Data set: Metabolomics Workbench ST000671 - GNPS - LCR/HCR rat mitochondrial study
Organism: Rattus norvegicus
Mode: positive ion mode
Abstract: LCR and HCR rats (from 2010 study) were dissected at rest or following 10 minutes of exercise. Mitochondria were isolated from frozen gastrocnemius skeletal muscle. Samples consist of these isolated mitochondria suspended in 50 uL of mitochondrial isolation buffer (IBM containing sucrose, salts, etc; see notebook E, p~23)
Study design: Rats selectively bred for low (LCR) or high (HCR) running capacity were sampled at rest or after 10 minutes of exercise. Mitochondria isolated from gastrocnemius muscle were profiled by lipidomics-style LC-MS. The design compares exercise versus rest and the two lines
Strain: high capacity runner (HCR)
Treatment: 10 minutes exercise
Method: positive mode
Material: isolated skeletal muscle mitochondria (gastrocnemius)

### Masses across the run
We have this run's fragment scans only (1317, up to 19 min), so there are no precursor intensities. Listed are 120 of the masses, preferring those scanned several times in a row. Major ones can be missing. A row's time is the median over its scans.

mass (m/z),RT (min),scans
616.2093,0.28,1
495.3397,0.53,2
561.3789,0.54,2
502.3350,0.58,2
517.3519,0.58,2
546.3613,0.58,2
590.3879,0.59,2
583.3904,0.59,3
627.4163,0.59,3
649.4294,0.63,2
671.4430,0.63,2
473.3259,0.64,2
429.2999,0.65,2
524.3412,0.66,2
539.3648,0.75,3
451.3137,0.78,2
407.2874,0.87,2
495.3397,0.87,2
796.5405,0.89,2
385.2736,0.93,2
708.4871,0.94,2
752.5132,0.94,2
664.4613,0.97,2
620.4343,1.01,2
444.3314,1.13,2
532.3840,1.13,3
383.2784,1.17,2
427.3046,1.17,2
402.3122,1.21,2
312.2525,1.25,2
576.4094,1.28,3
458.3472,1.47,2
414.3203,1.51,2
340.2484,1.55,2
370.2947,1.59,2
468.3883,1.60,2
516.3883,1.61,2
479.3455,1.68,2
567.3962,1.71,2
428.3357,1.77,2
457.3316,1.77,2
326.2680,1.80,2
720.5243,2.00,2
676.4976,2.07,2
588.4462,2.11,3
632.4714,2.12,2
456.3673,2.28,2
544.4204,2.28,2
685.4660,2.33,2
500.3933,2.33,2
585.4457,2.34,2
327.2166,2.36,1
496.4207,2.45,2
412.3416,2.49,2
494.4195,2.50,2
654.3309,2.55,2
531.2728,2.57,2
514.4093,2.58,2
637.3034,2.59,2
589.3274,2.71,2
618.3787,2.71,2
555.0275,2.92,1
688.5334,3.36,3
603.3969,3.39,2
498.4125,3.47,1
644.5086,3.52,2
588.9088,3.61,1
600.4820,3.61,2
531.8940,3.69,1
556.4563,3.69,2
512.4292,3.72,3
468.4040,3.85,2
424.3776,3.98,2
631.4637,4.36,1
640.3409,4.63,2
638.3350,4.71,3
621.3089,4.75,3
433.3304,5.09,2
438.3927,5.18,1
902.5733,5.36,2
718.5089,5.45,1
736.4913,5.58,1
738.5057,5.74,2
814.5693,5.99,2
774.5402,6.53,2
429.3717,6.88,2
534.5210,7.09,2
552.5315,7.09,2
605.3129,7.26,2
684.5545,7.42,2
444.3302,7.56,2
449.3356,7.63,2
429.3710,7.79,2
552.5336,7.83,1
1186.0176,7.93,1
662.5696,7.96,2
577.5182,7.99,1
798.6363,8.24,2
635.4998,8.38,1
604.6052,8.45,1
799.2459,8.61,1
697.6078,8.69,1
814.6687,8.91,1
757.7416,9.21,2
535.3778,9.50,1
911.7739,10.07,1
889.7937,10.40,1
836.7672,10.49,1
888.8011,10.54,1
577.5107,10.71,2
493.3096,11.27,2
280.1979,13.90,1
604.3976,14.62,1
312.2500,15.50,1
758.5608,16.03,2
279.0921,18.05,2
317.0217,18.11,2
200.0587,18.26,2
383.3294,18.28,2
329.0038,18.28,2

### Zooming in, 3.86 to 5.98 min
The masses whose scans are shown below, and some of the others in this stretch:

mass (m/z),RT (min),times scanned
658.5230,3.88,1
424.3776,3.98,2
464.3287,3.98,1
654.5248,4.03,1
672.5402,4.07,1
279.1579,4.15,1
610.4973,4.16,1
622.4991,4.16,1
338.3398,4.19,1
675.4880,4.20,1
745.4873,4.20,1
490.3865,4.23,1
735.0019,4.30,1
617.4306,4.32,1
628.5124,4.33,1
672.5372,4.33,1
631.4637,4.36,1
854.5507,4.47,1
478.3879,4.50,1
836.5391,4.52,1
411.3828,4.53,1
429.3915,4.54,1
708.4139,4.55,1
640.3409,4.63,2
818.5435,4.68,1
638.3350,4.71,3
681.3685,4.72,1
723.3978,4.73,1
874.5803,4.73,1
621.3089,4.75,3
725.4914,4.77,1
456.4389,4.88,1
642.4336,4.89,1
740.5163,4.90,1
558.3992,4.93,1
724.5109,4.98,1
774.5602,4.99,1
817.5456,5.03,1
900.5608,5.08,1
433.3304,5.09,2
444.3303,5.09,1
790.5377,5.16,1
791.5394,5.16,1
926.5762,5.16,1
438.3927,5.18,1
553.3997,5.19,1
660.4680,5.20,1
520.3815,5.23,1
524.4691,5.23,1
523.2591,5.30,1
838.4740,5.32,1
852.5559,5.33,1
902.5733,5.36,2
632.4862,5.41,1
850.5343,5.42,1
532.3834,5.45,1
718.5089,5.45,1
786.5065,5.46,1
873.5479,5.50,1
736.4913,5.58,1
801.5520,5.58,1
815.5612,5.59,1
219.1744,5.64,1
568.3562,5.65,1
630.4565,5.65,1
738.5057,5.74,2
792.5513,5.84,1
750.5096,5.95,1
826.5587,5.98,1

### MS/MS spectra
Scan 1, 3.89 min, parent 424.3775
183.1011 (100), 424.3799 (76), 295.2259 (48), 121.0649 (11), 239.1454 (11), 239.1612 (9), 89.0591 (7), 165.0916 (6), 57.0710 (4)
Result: Tentative composition C26H50NO3+. Estimated probability 0.66.
Annotated peaks:
121.0649 = C8H9O+
165.0916 = C10H13O2+
183.1011 = C10H15O3+
295.2259 = C18H31O3+
424.3799 = C26H50NO3+ precursor

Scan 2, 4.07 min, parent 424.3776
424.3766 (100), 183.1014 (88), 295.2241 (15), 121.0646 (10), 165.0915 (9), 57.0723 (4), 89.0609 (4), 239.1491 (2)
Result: Tentative composition C26H50NO3+. Estimated probability 0.66.
Annotated peaks:
121.0646 = C8H9O+
165.0915 = C10H13O2+
183.1014 = C10H15O3+
424.3766 = C26H50NO3+ precursor

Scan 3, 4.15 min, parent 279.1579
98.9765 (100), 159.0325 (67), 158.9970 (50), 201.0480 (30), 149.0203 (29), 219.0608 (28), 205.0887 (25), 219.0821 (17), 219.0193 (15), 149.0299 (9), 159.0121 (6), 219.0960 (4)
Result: Probably not a sample metabolite as such: calcium adduct ion, CaC10H27N2O4+. Estimated probability 0.73.

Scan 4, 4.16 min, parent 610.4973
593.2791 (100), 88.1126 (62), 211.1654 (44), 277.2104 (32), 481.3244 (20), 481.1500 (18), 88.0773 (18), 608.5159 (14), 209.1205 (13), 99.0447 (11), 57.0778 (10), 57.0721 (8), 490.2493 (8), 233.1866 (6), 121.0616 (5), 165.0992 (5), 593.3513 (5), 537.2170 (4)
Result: Small ions: 99.0447 C5H7O2+, 88.1126 C5H14N+.

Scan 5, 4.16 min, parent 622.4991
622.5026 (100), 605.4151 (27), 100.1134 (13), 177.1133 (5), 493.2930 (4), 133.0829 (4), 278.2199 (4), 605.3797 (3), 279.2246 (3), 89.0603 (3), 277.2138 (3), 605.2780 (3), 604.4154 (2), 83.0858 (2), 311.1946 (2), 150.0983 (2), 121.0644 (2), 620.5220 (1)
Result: Small ions: 89.0603 C4H9O2+, 83.0858 C6H11+.

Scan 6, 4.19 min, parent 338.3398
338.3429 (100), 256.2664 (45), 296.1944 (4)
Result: Tentative composition C22H44NO+. This scan alone may not settle the call.

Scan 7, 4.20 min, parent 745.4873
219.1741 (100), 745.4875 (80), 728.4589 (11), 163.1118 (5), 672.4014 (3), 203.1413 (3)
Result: [M+NH4]+ of C44H61N3O6; best candidate, uncertain: CC(C)(C)c1cc(Cn2c(=O)n(Cc3cc(C(C)(C)C)c(O)c(C(C)(C)C)c3)c(=O)n(Cc3cc(C(C)(C)C)c(O)c(C(C)(C)C)c3)c2=O)ccc1O. Estimated probability 0.67. Likely class: Benzene and substituted derivatives.
Annotated peaks:
163.1118 = C11H15O+
219.1741 = C15H23O+
728.4589 = C44H62N3O6+ (NH3 lost)
745.4875 = C44H65N4O6+ precursor
Ranked candidates for C44H61N3O6 [M+NH4]+:
CC(C)(C)c1cc(Cn2c(=O)n(Cc3cc(C(C)(C)C)c(O)c(C(C)(C)C)c3)c(=O)n(Cc3cc(C(C)(C)C)c(O)c(C(C)(C)C)c3)c2=O)ccc1O (0.67)
not listed (0.33)

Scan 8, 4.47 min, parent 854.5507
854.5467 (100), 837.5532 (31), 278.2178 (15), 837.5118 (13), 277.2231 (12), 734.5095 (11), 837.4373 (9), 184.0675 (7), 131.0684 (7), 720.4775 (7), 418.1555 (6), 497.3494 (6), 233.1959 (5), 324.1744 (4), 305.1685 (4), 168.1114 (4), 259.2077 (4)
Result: Tentative composition C46H81NO11P+. This ion alone may not settle the call. Estimated probability 0.67.
Annotated peaks:
324.1744 = C24H22N+
734.5095 = C42H73NO7P+
837.5532 = C46H80NO10P+•
854.5467 = C46H81NO11P+ precursor

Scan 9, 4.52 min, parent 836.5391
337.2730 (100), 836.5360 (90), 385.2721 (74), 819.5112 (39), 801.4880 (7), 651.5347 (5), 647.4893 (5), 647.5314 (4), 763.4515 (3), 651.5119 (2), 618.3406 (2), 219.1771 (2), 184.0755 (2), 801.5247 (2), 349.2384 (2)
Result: Likely formula C46H75O10P ([M+NH4]+, ion C46H79NO10P+). Estimated probability 0.94. Likely class: Glycerophospholipids.
Annotated peaks:
337.2730 = C21H37O3+
647.4893 = C39H67O7+
819.5112 = C46H76O10P+ (NH3 lost)
836.5360 = C46H79NO10P+ precursor

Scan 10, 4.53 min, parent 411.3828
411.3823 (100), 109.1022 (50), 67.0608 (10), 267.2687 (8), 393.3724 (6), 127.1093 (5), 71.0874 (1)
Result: The ion is C26H51O3+. Estimated probability 1.00.
Annotated peaks:
109.1022 = C8H13+
267.2687 = C18H35O+
393.3724 = C26H49O2+ (H2O lost)
411.3823 = C26H51O3+ precursor

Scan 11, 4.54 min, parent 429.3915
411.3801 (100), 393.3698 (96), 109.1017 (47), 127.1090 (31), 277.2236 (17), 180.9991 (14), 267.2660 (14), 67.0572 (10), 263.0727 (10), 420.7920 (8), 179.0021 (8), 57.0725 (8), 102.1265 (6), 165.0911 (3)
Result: Likely formula C26H52O4 ([M+H]+, ion C26H53O4+). Estimated probability 0.98. Likely class: Fatty Acyls.
Annotated peaks:
109.1017 = C8H13+
267.2660 = C18H35O+
393.3698 = C26H49O2+ (2 H2O lost)
411.3801 = C26H51O3+ (H2O lost)

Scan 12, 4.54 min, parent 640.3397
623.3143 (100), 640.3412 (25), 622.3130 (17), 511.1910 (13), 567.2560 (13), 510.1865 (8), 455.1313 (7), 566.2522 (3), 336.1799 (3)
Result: Neutral losses: NH3 to 623.3143. Ranked ion formulas (unconfirmed): C31H50N3O11+, score 0.22.

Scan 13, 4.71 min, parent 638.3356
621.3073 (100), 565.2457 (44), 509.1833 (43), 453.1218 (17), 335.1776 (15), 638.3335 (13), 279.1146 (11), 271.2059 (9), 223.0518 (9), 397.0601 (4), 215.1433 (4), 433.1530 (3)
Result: Tentative composition C33H54NO7P2+. Estimated probability 0.59.
Annotated peaks:
223.0518 = C11H12O3P+
271.2059 = C19H27O+
453.1218 = C21H27O7P2+
509.1833 = C25H35O7P2+
565.2457 = C29H43O7P2+ (C4H11N lost)
621.3073 = C33H51O7P2+ (NH3 lost)
638.3335 = C33H54NO7P2+ precursor
Ranked candidates for C33H50O7P2 [M+NH4]+:
CC(C)(C)c1ccc(OP2OCC3(CO2)COP(=O)(Oc2ccc(C(C)(C)C)cc2C(C)(C)C)OC3)c(C(C)(C)C)c1 (0.39)
not listed (0.61)

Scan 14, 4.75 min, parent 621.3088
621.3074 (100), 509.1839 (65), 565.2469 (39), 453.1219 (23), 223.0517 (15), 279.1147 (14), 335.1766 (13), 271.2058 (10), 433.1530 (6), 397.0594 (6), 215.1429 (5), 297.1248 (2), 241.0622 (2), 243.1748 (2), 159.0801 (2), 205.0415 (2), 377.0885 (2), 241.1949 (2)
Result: Likely formula C33H50O7P2 ([M+H]+, ion C33H51O7P2+). Estimated probability 0.95. Likely class: Benzene and substituted derivatives.
Annotated peaks:
215.1429 = C15H19O+
223.0517 = C11H12O3P+
271.2058 = C19H27O+
397.0594 = C17H19O7P2+
433.1530 = C19H31O7P2+
453.1219 = C21H27O7P2+
509.1839 = C25H35O7P2+
565.2469 = C29H43O7P2+ (C4H8 lost)
621.3074 = C33H51O7P2+ precursor

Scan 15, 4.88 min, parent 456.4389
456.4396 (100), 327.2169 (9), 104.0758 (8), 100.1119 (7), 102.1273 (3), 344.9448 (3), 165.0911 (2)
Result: Small ions: 102.1273 C6H16N+, 100.1119 C6H14N+.

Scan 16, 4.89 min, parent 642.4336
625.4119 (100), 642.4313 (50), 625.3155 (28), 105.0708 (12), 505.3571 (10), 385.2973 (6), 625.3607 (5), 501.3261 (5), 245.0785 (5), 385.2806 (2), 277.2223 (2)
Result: Tentative composition C38H60NO7+. Estimated probability 0.51.
Annotated peaks:
105.0708 = C8H9+
625.4119 = C38H57O7+ (NH3 lost)
642.4313 = C38H60NO7+ precursor
Ranked candidates for C38H56O7 [M+NH4]+:
CCCCCCCCCCCCCCCC(=O)OCC(O)C1OC(c2ccc(C)cc2)OC2COC(c3ccc(C)cc3)OC21 (in silico) (0.10)
not listed (0.90)

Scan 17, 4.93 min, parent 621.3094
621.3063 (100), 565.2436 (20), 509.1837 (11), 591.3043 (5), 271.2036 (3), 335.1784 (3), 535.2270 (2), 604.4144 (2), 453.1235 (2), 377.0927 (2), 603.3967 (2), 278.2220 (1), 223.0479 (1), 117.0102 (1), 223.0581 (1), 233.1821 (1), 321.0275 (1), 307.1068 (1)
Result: Likely formula C33H50O7P2 ([M+H]+, ion C33H51O7P2+). This scan alone may not settle the call. Estimated probability 0.85.
Annotated peaks:
223.0479 = C4H17O6P2+
271.2036 = C19H27O+
321.0275 = C11H15O7P2+
377.0927 = C15H23O7P2+
453.1235 = C21H27O7P2+
509.1837 = C25H35O7P2+
565.2436 = C29H43O7P2+ (C4H8 lost)
621.3063 = C33H51O7P2+ precursor
Ranked candidates for C33H50O7P2 [M+H]+:
CC(C)(C)c1ccc(OP2OCC3(CO2)COP(=O)(Oc2ccc(C(C)(C)C)cc2C(C)(C)C)OC3)c(C(C)(C)C)c1 (0.29)
CC(C)(C)c1ccc(OP2(=O)OCC3(CO2)COP(=O)(c2ccc(C(C)(C)C)cc2C(C)(C)C)OC3)c(C(C)(C)C)c1 (in silico) (0.03)
not listed (0.68)

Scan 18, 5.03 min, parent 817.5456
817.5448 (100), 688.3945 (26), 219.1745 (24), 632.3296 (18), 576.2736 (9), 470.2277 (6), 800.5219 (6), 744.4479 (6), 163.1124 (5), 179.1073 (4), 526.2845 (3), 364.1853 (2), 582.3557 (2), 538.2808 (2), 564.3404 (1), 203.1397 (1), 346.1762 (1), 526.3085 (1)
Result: Neutral losses: NH3 to 800.5219. Small ions: 163.1124 C11H15O+.

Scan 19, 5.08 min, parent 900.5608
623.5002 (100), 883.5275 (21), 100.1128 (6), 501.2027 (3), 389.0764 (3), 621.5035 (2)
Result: [M+NH4]+ of PI 38:6, C47H79O13P (rule-based lipid annotation). Sum composition; the individual chains are not resolved.
Annotated peaks:
100.1128 = C6H14N+
883.5275 = C47H80O13P+ (NH3 lost)

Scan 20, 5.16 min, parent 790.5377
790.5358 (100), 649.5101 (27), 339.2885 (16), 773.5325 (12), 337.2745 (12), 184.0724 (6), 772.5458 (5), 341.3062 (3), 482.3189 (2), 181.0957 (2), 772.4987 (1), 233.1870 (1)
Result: The ion is C45H77NO8P+. Estimated probability 0.96. Likely class: Glycerophospholipids.
Annotated peaks:
184.0724 = C5H15NO4P+
337.2745 = C21H37O3+
339.2885 = C21H39O3+
341.3062 = C21H41O3+
773.5325 = C45H76NO7P+•
790.5358 = C45H77NO8P+ precursor

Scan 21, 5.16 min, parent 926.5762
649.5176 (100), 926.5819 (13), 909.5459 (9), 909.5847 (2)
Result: Fragments are those of a phosphatidylinositol. Mass fits PI 40:7, C49H81O13P, as [M+NH4]+. Sum composition; the individual chains are not resolved.
Annotated peaks:
909.5459 = C49H82O13P+ (NH3 lost)
926.5819 = C49H85NO13P+ precursor

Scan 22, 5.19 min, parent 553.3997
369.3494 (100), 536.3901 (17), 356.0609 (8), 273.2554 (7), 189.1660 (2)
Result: Tentative composition C34H53N2O4+. Estimated probability 0.66.
Annotated peaks:
273.2554 = C20H33+

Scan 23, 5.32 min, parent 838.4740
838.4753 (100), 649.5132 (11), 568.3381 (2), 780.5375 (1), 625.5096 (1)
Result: Tentative composition C48H69KN3O7+. Estimated probability 0.72. Likely class: Benzene and substituted derivatives. This ion alone may not settle the call.
Annotated peaks:
625.5096 = C43H65N2O+
649.5132 = C45H65N2O+
838.4753 = C48H69KN3O7+ precursor

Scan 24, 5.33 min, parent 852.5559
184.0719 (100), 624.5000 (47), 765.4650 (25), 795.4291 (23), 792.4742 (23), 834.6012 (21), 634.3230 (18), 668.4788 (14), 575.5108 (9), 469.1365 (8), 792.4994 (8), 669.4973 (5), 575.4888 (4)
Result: Tentative composition C43H83NO13P+. This scan alone may not settle the call. Estimated probability 0.89.
Annotated peaks:
184.0719 = C5H15NO4P+
575.4888 = C33H67O7+
668.4788 = C38H69O7P+•
792.4742 = C40H73O13P+•
792.4994 = C40H75NO12P+ (C3H8O lost)

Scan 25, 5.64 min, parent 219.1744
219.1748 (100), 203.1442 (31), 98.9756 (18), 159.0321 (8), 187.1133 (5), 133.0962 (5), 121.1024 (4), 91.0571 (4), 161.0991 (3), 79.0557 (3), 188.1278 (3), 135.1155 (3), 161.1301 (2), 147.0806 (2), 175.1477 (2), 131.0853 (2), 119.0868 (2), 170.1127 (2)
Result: Tentative composition C15H23O+. The call may need more than this one scan.

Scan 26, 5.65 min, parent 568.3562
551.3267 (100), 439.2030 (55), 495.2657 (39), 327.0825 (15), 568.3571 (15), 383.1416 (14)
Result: Likely formula C34H47O4P ([M+NH4]+, ion C34H51NO4P+). Estimated probability 0.90.
Annotated peaks:
383.1416 = C22H24O4P+
439.2030 = C26H32O4P+
495.2657 = C30H40O4P+ (C4H11N lost)
551.3267 = C34H48O4P+ (NH3 lost)
568.3571 = C34H51NO4P+ precursor
Ranked candidates for C34H47O4P [M+NH4]+:
bis(2,4-ditert-butylphenyl) phenyl phosphate, CC(C)(C)c1ccc(OP(=O)(Oc2ccccc2)Oc2ccc(C(C)(C)C)cc2C(C)(C)C)c(C(C)(C)C)c1 (0.22)
CC(C)(C)c1ccc(OP(=O)(Oc2ccc(C(C)(C)C)cc2)Oc2ccc(C(C)(C)C)cc2C(C)(C)C)cc1 (in silico) (0.12)
not listed (0.66)

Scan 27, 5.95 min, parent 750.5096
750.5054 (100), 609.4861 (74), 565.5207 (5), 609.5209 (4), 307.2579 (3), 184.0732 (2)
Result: Tentative composition C42H73NO8P+. Estimated probability 0.84.
Annotated peaks:
565.5207 = C36H69O4+
609.4861 = C40H65O4+
609.5209 = C41H69O3+
750.5054 = C42H73NO8P+ precursor

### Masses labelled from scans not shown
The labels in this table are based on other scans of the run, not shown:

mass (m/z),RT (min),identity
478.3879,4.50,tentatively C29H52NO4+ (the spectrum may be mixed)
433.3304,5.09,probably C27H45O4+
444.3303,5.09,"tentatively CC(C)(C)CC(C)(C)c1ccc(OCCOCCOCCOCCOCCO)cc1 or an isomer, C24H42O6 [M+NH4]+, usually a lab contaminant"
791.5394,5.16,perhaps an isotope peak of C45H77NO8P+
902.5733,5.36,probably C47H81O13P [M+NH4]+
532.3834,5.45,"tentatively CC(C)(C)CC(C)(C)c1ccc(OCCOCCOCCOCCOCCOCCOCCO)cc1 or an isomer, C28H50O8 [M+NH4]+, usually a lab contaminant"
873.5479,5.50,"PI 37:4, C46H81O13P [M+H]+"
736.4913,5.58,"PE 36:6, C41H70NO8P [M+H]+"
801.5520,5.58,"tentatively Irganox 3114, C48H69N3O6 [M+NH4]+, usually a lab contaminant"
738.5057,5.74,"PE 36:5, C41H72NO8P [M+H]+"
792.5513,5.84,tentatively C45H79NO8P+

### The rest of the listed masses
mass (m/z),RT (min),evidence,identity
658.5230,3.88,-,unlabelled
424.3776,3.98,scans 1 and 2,"tentatively C26H50NO3+, in a PEG-type series, so probably a contaminant"
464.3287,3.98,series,"likely an ethoxylated polymer, in a series 44.026 Da apart in neutral mass"
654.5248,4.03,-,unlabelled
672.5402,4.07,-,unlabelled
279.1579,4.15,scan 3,probably a calcium adduct ion
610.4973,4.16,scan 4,unlabelled
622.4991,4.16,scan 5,unlabelled
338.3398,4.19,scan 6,tentatively C22H44NO+
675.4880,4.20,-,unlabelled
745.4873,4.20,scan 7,"tentatively CC(C)(C)c1cc(Cn2c(=O)n(Cc3cc(C(C)(C)C)c(O)c(C(C)(C)C)c3)c(=O)n(Cc3cc(C(C)(C)C)c(O)c(C(C)(C)C)c3)c2=O)ccc1O, C44H61N3O6 [M+NH4]+, usually a lab contaminant"
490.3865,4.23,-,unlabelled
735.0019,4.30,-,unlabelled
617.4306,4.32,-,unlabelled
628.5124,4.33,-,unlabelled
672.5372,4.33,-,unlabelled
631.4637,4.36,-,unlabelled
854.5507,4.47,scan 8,tentatively C46H81NO11P+
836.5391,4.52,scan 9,probably C46H75O10P [M+NH4]+
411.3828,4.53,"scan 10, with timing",probably [M+H-H2O]+ of the molecule that gives 429.3915 (C26H52O4)
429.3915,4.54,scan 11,probably C26H52O4 [M+H]+
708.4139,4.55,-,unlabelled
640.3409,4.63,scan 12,unlabelled
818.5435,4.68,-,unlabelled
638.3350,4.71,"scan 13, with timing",probably [M+NH4]+ of the molecule that gives 621.3089 (C33H50O7P2)
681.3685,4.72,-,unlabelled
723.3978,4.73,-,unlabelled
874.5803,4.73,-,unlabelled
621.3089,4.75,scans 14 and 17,probably C33H50O7P2 [M+H]+
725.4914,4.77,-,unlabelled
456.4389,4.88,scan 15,unlabelled
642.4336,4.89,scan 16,tentatively C38H60NO7+
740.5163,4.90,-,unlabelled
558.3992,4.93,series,"likely an ethoxylated polymer, in a series 44.026 Da apart in neutral mass"
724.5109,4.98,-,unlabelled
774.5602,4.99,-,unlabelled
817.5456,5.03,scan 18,unlabelled
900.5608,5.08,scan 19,"PI 38:6, C47H79O13P [M+NH4]+"
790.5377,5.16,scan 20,C45H77NO8P+
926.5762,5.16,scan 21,"PI 40:7, C49H81O13P [M+NH4]+"
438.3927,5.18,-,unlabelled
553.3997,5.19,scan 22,tentatively C34H53N2O4+
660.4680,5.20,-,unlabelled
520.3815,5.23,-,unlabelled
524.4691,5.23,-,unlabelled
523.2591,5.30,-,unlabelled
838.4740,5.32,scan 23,tentatively C48H69KN3O7+
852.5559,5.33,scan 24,tentatively C43H83NO13P+
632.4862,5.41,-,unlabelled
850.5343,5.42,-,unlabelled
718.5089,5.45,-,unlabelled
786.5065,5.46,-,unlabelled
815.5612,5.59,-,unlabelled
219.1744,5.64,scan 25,tentatively C15H23O+
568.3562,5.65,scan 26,probably C34H47O4P [M+NH4]+
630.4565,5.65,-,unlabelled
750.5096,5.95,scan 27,tentatively C42H73NO8P+
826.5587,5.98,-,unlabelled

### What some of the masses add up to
- At 4.54 min, 2 masses probably come from one molecule, C26H52O4: 429.3915 [M+H]+ and 411.3828 [M+H-H2O]+.
- At 4.75 min, 2 masses probably come from one molecule, C33H50O7P2: 621.3089 [M+H]+ and 638.3350 [M+NH4]+.